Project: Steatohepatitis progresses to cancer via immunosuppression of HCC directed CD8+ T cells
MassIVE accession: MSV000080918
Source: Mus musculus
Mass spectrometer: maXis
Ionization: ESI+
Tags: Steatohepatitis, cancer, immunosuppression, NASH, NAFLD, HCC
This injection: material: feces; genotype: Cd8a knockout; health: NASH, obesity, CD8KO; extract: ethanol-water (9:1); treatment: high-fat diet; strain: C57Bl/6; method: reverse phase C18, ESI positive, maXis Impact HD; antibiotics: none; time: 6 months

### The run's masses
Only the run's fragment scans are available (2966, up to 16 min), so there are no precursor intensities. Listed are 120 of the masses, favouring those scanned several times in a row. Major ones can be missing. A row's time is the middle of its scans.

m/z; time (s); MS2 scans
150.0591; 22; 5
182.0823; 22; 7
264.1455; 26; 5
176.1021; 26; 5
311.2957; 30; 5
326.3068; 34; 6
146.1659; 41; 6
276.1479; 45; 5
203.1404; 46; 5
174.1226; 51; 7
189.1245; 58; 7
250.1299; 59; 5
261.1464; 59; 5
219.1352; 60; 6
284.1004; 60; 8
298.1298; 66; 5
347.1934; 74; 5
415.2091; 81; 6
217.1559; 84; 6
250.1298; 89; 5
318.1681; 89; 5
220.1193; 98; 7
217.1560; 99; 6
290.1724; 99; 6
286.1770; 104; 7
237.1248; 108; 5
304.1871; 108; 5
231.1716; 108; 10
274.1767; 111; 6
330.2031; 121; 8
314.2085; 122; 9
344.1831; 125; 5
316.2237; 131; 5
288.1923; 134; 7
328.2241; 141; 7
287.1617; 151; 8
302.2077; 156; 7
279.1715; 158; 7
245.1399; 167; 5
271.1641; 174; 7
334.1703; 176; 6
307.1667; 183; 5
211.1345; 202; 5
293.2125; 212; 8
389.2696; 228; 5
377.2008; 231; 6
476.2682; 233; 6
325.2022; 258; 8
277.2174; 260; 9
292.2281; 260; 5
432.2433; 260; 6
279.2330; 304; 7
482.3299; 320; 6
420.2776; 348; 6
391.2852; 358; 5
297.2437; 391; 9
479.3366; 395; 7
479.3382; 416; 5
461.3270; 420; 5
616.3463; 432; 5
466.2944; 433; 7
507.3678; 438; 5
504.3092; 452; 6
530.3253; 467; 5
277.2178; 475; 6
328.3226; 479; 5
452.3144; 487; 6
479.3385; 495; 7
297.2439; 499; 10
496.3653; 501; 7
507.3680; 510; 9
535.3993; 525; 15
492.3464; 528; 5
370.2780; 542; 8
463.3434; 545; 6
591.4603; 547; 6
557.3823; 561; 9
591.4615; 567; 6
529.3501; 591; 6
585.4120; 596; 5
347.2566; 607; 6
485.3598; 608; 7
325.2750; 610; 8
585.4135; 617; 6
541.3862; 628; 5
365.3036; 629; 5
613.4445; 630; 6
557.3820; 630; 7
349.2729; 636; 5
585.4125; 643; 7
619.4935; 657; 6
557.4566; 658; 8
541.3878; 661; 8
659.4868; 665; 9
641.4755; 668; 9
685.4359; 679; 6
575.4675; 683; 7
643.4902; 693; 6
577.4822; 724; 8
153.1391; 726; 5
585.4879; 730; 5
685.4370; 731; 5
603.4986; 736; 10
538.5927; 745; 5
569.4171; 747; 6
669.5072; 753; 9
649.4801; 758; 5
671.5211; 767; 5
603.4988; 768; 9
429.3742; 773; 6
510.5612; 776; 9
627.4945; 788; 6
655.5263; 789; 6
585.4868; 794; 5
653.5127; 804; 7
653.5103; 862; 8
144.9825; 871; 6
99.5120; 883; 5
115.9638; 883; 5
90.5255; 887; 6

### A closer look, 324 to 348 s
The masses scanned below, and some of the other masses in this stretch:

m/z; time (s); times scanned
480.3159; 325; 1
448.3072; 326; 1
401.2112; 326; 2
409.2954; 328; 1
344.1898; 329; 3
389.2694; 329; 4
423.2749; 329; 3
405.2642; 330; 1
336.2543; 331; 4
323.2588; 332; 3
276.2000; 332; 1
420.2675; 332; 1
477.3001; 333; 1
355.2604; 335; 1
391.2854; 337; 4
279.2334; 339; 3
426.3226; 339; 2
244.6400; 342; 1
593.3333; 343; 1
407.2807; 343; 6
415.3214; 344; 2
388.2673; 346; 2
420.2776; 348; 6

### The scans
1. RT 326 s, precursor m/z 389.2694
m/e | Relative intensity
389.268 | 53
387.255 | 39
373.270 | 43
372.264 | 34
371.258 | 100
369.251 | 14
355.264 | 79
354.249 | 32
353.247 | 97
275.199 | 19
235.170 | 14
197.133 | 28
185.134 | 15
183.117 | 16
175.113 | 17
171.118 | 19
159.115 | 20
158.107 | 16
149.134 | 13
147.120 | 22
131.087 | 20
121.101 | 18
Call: The ion is C24H37O4+. Estimated probability 1.00. Class: Steroids and steroid derivatives.
Annotated peaks: 389.268 = C24H37O4+ precursor; 371.258 = C24H35O3+; 353.247 = C24H33O2+; 275.199 = C18H27O2+; 235.170 = C15H23O2+; 197.133 = C15H17+; 185.134 = C14H17+; 183.117 = C14H15+; 175.113 = C12H15O+; 171.118 = C13H15+; 159.115 = C12H15+; 149.134 = C11H17+; 131.087 = C10H11+; 121.101 = C9H13+

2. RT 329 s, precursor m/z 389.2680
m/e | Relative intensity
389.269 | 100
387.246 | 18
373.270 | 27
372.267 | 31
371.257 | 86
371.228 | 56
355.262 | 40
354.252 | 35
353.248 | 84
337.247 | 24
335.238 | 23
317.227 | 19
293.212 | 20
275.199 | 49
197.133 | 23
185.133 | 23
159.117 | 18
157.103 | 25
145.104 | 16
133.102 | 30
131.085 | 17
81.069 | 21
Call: The ion is C24H37O4+. Estimated probability 0.99. Class: Steroids and steroid derivatives.
Annotated peaks: 389.269 = C24H37O4+ precursor; 371.257 = C24H35O3+; 353.248 = C24H33O2+; 335.238 = C24H31O+; 317.227 = C24H29+; 293.212 = C18H29O3+; 275.199 = C18H27O2+; 197.133 = C15H17+; 185.133 = C14H17+; 159.117 = C12H15+; 133.102 = C10H13+; 131.085 = C10H11+; 81.069 = C6H9+

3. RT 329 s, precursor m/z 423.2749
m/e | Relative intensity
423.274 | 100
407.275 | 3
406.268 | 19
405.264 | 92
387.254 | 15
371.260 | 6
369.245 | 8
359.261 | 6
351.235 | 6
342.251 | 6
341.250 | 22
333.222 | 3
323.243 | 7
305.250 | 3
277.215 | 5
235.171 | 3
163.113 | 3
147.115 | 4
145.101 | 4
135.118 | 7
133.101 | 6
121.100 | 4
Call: The ion is C24H39O6+. Estimated probability 0.98.
Annotated peaks: 423.274 = C24H39O6+ precursor; 405.264 = C24H37O5+; 387.254 = C24H35O4+; 369.245 = C24H33O3+; 359.261 = C23H35O3+; 351.235 = C24H31O2+; 341.250 = C23H33O2+; 323.243 = C16H35O6+; 277.215 = C18H29O2+; 147.115 = C11H15+; 145.101 = C11H13+; 135.118 = C10H15+; 133.101 = C10H13+; 121.100 = C9H13+

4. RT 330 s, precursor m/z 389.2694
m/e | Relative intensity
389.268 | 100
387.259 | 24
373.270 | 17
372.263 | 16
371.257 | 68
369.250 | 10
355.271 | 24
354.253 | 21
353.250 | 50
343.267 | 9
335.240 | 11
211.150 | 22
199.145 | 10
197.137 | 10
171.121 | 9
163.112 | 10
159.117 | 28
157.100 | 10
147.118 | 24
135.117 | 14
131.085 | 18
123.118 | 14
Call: The ion is C24H37O4+. Estimated probability 0.99. Class: Steroids and steroid derivatives.
Annotated peaks: 389.268 = C24H37O4+ precursor; 371.257 = C24H35O3+; 353.250 = C24H33O2+; 335.240 = C24H31O+; 211.150 = C16H19+; 163.112 = C11H15O+; 159.117 = C12H15+; 157.100 = C12H13+; 147.118 = C11H15+; 135.117 = C10H15+; 131.085 = C10H11+; 123.118 = C9H15+

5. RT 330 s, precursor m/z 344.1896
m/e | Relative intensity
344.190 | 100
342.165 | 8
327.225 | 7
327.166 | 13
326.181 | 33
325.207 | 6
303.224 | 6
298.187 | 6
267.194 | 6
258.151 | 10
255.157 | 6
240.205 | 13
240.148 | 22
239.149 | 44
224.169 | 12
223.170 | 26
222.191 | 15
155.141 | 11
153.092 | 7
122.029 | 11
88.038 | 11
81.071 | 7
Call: Likely formula C17H29NO4S ([M+H]+, ion C17H30NO4S+). A better scan would help confirm this. Estimated probability 0.76.
Annotated peaks: 344.190 = C17H30NO4S+ precursor; 326.181 = C17H28NO3S+; 298.187 = C16H28NO2S+; 267.194 = C16H27O3+; 255.157 = C14H23O4+; 223.170 = C14H23O2+; 155.141 = C10H19O+; 153.092 = C9H13O2+; 88.038 = C3H6NO2+; 81.071 = C6H9+

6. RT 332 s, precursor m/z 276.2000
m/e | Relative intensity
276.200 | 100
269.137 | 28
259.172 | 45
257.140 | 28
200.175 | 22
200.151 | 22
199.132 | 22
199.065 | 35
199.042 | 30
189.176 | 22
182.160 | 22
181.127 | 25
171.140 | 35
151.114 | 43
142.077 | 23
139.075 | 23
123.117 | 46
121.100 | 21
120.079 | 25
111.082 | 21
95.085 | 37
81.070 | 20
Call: Best ion formula, uncertain: C14H30NO2S+. A better scan would help confirm this.

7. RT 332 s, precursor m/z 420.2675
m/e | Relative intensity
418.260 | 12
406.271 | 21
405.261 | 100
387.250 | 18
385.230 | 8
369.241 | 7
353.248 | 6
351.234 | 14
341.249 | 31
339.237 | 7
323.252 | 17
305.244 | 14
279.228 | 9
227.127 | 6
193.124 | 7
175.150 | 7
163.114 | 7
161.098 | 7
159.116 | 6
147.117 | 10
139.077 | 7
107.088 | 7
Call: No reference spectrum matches. Tentative formulas, best first: C23H38N3O2S+, score 0.10.

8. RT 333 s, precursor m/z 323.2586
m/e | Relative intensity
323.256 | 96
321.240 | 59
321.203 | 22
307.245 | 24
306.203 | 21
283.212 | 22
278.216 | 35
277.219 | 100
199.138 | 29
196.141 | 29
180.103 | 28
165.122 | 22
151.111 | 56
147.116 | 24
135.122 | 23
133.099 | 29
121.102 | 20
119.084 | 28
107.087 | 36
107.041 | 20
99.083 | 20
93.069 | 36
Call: Best ion formula, uncertain: C20H35O3+.

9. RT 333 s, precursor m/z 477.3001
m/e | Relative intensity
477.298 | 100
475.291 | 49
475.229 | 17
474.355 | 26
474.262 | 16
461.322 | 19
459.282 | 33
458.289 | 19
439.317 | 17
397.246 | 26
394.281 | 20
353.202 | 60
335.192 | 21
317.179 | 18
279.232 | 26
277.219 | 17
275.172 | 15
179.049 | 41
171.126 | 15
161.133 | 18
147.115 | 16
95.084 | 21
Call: The ion is C29H42NaO4+. This ion alone may not settle the call.

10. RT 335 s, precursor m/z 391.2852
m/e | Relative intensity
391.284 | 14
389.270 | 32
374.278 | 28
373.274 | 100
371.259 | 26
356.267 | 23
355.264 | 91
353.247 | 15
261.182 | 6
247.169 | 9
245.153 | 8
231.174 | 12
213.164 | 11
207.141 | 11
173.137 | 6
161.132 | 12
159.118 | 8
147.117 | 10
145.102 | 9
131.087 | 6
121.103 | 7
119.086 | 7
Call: The ion is C24H39O4+. Estimated probability 1.00. Class: Steroids and steroid derivatives.
Annotated peaks: 391.284 = C24H39O4+ precursor; 373.274 = C24H37O3+; 355.264 = C24H35O2+; 261.182 = C17H25O2+; 247.169 = C16H23O2+; 245.153 = C16H21O2+; 231.174 = C16H23O+; 213.164 = C16H21+; 161.132 = C12H17+; 159.118 = C12H15+; 147.117 = C11H15+; 145.102 = C11H13+; 121.103 = C9H13+; 119.086 = C9H11+

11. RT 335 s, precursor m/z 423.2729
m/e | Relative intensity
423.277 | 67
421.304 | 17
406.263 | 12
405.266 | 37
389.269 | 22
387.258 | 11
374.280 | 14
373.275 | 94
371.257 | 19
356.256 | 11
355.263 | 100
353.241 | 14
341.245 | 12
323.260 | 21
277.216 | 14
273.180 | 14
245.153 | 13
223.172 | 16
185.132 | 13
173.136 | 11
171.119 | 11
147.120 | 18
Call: The ion is C24H39O6+. A better scan would help confirm this.

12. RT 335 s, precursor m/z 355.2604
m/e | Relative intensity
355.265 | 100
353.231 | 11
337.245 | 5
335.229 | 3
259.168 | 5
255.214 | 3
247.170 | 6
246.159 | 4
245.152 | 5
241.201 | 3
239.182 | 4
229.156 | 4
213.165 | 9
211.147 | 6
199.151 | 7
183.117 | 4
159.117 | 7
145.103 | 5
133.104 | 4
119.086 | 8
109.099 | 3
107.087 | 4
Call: The ion is C24H35O2+. A better scan would help confirm this.

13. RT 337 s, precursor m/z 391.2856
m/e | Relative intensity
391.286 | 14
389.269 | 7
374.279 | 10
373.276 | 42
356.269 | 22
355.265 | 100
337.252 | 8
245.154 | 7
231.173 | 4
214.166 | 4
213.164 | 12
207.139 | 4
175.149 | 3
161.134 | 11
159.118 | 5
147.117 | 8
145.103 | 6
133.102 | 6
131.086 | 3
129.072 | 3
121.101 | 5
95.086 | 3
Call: The ion is C24H39O4+. Estimated probability 1.00. Class: Steroids and steroid derivatives.
Annotated peaks: 391.286 = C24H39O4+ precursor; 373.276 = C24H37O3+; 355.265 = C24H35O2+; 337.252 = C24H33O+; 245.154 = C16H21O2+; 213.164 = C16H21+; 207.139 = C13H19O2+; 161.134 = C12H17+; 159.118 = C12H15+; 147.117 = C11H15+; 145.103 = C11H13+; 133.102 = C10H13+; 121.101 = C9H13+

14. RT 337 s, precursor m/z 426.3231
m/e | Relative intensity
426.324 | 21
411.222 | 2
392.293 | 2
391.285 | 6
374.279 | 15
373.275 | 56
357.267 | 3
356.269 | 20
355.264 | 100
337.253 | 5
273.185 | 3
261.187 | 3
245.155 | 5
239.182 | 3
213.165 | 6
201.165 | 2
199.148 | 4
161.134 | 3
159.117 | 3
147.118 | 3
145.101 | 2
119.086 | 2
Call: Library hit: cholic acid; C24H40O5; [M+NH4]+; C1C(O)C2C(CC(O)C3(C)C(C(C)CCC(=O)O)CCC23)C2(C)CCC(O)CC12. (Lipids and lipid-like molecules > Steroids and steroid derivatives).
Annotated peaks: 426.324 = C24H44NO5+ precursor; 391.285 = C24H39O4+; 373.275 = C24H37O3+; 355.264 = C24H35O2+; 337.253 = C24H33O+; 213.165 = C16H21+; 199.148 = C15H19+; 161.134 = C12H17+; 159.117 = C12H15+; 147.118 = C11H15+; 145.101 = C11H13+; 119.086 = C9H11+

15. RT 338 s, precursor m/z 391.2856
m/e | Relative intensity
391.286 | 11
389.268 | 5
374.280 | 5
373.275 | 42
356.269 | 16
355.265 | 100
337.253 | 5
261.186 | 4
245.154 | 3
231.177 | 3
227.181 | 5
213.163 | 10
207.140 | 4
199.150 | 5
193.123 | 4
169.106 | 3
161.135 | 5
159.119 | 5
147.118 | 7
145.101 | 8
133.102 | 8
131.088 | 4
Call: Comes out with scan 14, and together they fit one molecule, C24H40O5, as [M+NH4]+ there and [M+H-H2O]+ here. The ion is then C24H39O4+.
Annotated peaks: 391.286 = C24H39O4+ precursor; 373.275 = C24H37O3+; 355.265 = C24H35O2+; 337.253 = C24H33O+; 227.181 = C17H23+; 213.163 = C16H21+; 199.150 = C15H19+; 147.118 = C11H15+; 145.101 = C11H13+; 133.102 = C10H13+

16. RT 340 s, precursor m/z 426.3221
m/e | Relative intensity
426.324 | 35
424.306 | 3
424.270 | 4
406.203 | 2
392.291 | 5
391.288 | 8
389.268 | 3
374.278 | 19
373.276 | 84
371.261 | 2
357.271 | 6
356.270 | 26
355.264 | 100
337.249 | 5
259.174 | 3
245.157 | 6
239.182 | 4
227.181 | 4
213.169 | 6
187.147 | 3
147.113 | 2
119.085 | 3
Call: Putatively cholic acid (C24H40O5, [M+NH4]+): CC(CCC(=O)O)C1CCC2C3C(O)CC4CC(O)CCC4(C)C3CC(O)C12C. Belongs to Steroids and steroid derivatives.
Annotated peaks: 426.324 = C24H44NO5+ precursor; 391.288 = C24H39O4+; 373.276 = C24H37O3+; 355.264 = C24H35O2+; 337.249 = C24H33O+; 227.181 = C17H23+; 119.085 = C9H11+

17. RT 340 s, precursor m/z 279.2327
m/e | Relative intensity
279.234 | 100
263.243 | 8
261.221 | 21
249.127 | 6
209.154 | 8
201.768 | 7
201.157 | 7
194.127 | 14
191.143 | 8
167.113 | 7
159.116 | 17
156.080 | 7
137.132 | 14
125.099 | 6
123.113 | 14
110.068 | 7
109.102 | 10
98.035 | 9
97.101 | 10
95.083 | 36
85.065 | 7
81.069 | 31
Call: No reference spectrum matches. Formula: undetermined. Precursor loses H2O to 261.221. Low-mass fragments fit 109.102 C8H13+, 97.101 C7H13+.

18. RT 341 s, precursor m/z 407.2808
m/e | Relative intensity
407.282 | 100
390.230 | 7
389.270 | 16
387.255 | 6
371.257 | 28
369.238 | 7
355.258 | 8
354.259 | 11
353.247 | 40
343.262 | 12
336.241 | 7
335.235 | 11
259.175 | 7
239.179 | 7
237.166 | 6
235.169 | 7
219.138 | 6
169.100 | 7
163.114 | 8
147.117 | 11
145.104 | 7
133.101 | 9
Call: The ion is C24H39O5+. Estimated probability 0.97.
Annotated peaks: 407.282 = C24H39O5+ precursor; 389.270 = C24H37O4+; 371.257 = C24H35O3+; 353.247 = C24H33O2+; 343.262 = C23H35O2+; 335.235 = C24H31O+; 235.169 = C15H23O2+; 219.138 = C14H19O2+; 169.100 = C13H13+; 147.117 = C11H15+; 133.101 = C10H13+

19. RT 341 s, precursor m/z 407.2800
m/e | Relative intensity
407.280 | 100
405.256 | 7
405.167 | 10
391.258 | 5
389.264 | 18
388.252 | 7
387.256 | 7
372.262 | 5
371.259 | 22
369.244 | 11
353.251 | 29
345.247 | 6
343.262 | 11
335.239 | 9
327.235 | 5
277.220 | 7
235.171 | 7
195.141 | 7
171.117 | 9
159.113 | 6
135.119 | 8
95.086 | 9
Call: The ion is C24H39O5+. Estimated probability 0.99. Class: Steroids and steroid derivatives.
Annotated peaks: 407.280 = C24H39O5+ precursor; 389.264 = C24H37O4+; 371.259 = C24H35O3+; 353.251 = C24H33O2+; 343.262 = C23H35O2+; 335.239 = C24H31O+; 327.235 = C22H31O2+; 235.171 = C15H23O2+; 171.117 = C13H15+; 95.086 = C7H11+

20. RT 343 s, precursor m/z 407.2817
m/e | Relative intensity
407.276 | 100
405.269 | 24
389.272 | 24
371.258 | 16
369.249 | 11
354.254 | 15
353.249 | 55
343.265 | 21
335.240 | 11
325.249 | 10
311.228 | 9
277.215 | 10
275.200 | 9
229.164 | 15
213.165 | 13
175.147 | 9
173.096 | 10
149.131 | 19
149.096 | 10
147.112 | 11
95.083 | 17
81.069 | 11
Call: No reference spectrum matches. Formula: undetermined. Precursor loses H2O to 389.272, 2 H2O to 371.258, 3 H2O to 353.249, CH2O2 + H2O to 343.265.

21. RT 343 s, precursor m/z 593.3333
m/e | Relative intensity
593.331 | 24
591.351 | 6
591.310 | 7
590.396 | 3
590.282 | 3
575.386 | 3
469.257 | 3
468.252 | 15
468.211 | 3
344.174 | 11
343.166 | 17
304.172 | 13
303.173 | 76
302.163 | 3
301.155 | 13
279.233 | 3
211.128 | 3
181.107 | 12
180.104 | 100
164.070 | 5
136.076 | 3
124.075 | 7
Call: Tentatively Urobilinogen, CCC1=C(C)C(Cc2[nH]c(Cc3[nH]c(CC4NC(=O)C(C)=C4CC)c(C)c3CCC(=O)O)c(CCC(=O)O)c2C)NC1=O (C33H44N4O6, [M+H]+). Estimated probability 0.67. Class: Tetrapyrroles and derivatives.
Chance of each structure for C33H44N4O6 [M+H]+: Urobilinogen, CCC1=C(C)C(Cc2[nH]c(Cc3[nH]c(CC4NC(=O)C(C)=C4CC)c(C)c3CCC(=O)O)c(CCC(=O)O)c2C)NC1=O (67%); CCC1=C(C)C(Cc2[nH]c(Cc3[nH]c(CC4NC(=O)C(CC)=C4C)c(C)c3CCC(=O)O)c(CCC(=O)O)c2C)NC1=O (6%); none of these (27%)
Annotated peaks: 593.331 = C33H45N4O6+ precursor; 344.174 = C22H22N3O+; 301.155 = C17H21N2O3+; 180.104 = C10H14NO2+; 164.070 = C9H10NO2+; 124.075 = C7H10NO+

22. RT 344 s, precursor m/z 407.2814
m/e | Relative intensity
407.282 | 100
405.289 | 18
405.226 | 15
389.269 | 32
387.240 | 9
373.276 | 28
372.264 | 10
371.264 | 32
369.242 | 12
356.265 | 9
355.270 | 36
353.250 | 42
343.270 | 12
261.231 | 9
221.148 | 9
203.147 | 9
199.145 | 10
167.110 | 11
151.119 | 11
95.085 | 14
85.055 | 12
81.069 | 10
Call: The ion is C24H39O5+. A better scan would help confirm this.

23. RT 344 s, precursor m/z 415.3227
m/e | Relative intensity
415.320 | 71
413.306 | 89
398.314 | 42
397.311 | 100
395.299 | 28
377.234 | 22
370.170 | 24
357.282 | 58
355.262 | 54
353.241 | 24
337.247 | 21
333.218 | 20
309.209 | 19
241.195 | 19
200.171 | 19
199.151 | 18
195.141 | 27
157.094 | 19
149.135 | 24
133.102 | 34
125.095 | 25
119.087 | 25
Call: Best ion formula, uncertain: C27H43O3+.

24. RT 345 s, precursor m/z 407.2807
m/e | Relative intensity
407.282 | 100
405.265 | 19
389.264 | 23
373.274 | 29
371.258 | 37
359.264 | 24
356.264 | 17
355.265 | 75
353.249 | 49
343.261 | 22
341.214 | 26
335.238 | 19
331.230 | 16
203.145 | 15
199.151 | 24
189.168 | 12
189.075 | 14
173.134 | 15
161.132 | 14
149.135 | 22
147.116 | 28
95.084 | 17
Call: Best ion formula, uncertain: C24H39O5+.

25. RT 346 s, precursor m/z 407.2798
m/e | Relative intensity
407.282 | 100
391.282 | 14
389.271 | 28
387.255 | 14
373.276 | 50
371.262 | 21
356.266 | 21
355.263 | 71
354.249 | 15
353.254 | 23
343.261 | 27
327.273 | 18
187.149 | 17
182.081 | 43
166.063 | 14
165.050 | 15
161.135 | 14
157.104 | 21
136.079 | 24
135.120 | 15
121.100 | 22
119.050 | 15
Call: Best ion formula, uncertain: C24H39O5+.

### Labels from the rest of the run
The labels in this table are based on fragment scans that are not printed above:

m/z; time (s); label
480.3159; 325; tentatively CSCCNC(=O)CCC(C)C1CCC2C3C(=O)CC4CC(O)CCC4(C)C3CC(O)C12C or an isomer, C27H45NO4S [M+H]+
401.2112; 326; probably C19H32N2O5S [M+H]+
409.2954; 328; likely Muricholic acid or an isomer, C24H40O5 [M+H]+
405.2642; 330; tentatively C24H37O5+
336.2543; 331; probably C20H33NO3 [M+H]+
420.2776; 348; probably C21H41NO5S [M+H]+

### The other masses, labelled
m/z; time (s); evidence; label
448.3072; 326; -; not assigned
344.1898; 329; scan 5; probably C17H29NO4S [M+H]+
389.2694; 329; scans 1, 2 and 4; C24H37O4+
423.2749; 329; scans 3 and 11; C24H39O6+
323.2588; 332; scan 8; tentatively C20H35O3+
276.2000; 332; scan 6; tentatively C14H30NO2S+
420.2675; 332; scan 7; not assigned
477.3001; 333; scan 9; probably C29H42NaO4+
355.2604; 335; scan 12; probably C24H35O2+
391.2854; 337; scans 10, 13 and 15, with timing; probably [M+H-H2O]+ of the molecule that gives 426.3226 (putatively cholic acid)
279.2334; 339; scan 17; not assigned
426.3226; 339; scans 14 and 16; putatively cholic acid, C24H40O5 [M+NH4]+
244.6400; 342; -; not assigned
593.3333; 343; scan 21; tentatively Urobilinogen, C33H44N4O6 [M+H]+
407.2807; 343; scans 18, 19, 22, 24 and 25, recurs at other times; C24H39O5+ (perhaps background, or a peak's tail)
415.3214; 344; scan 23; tentatively C27H43O3+
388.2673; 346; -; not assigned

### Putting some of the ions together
- At 339 s, 2 masses probably come from one molecule, putatively cholic acid (C24H40O5): 426.3226 [M+NH4]+ and 391.2854 [M+H-H2O]+.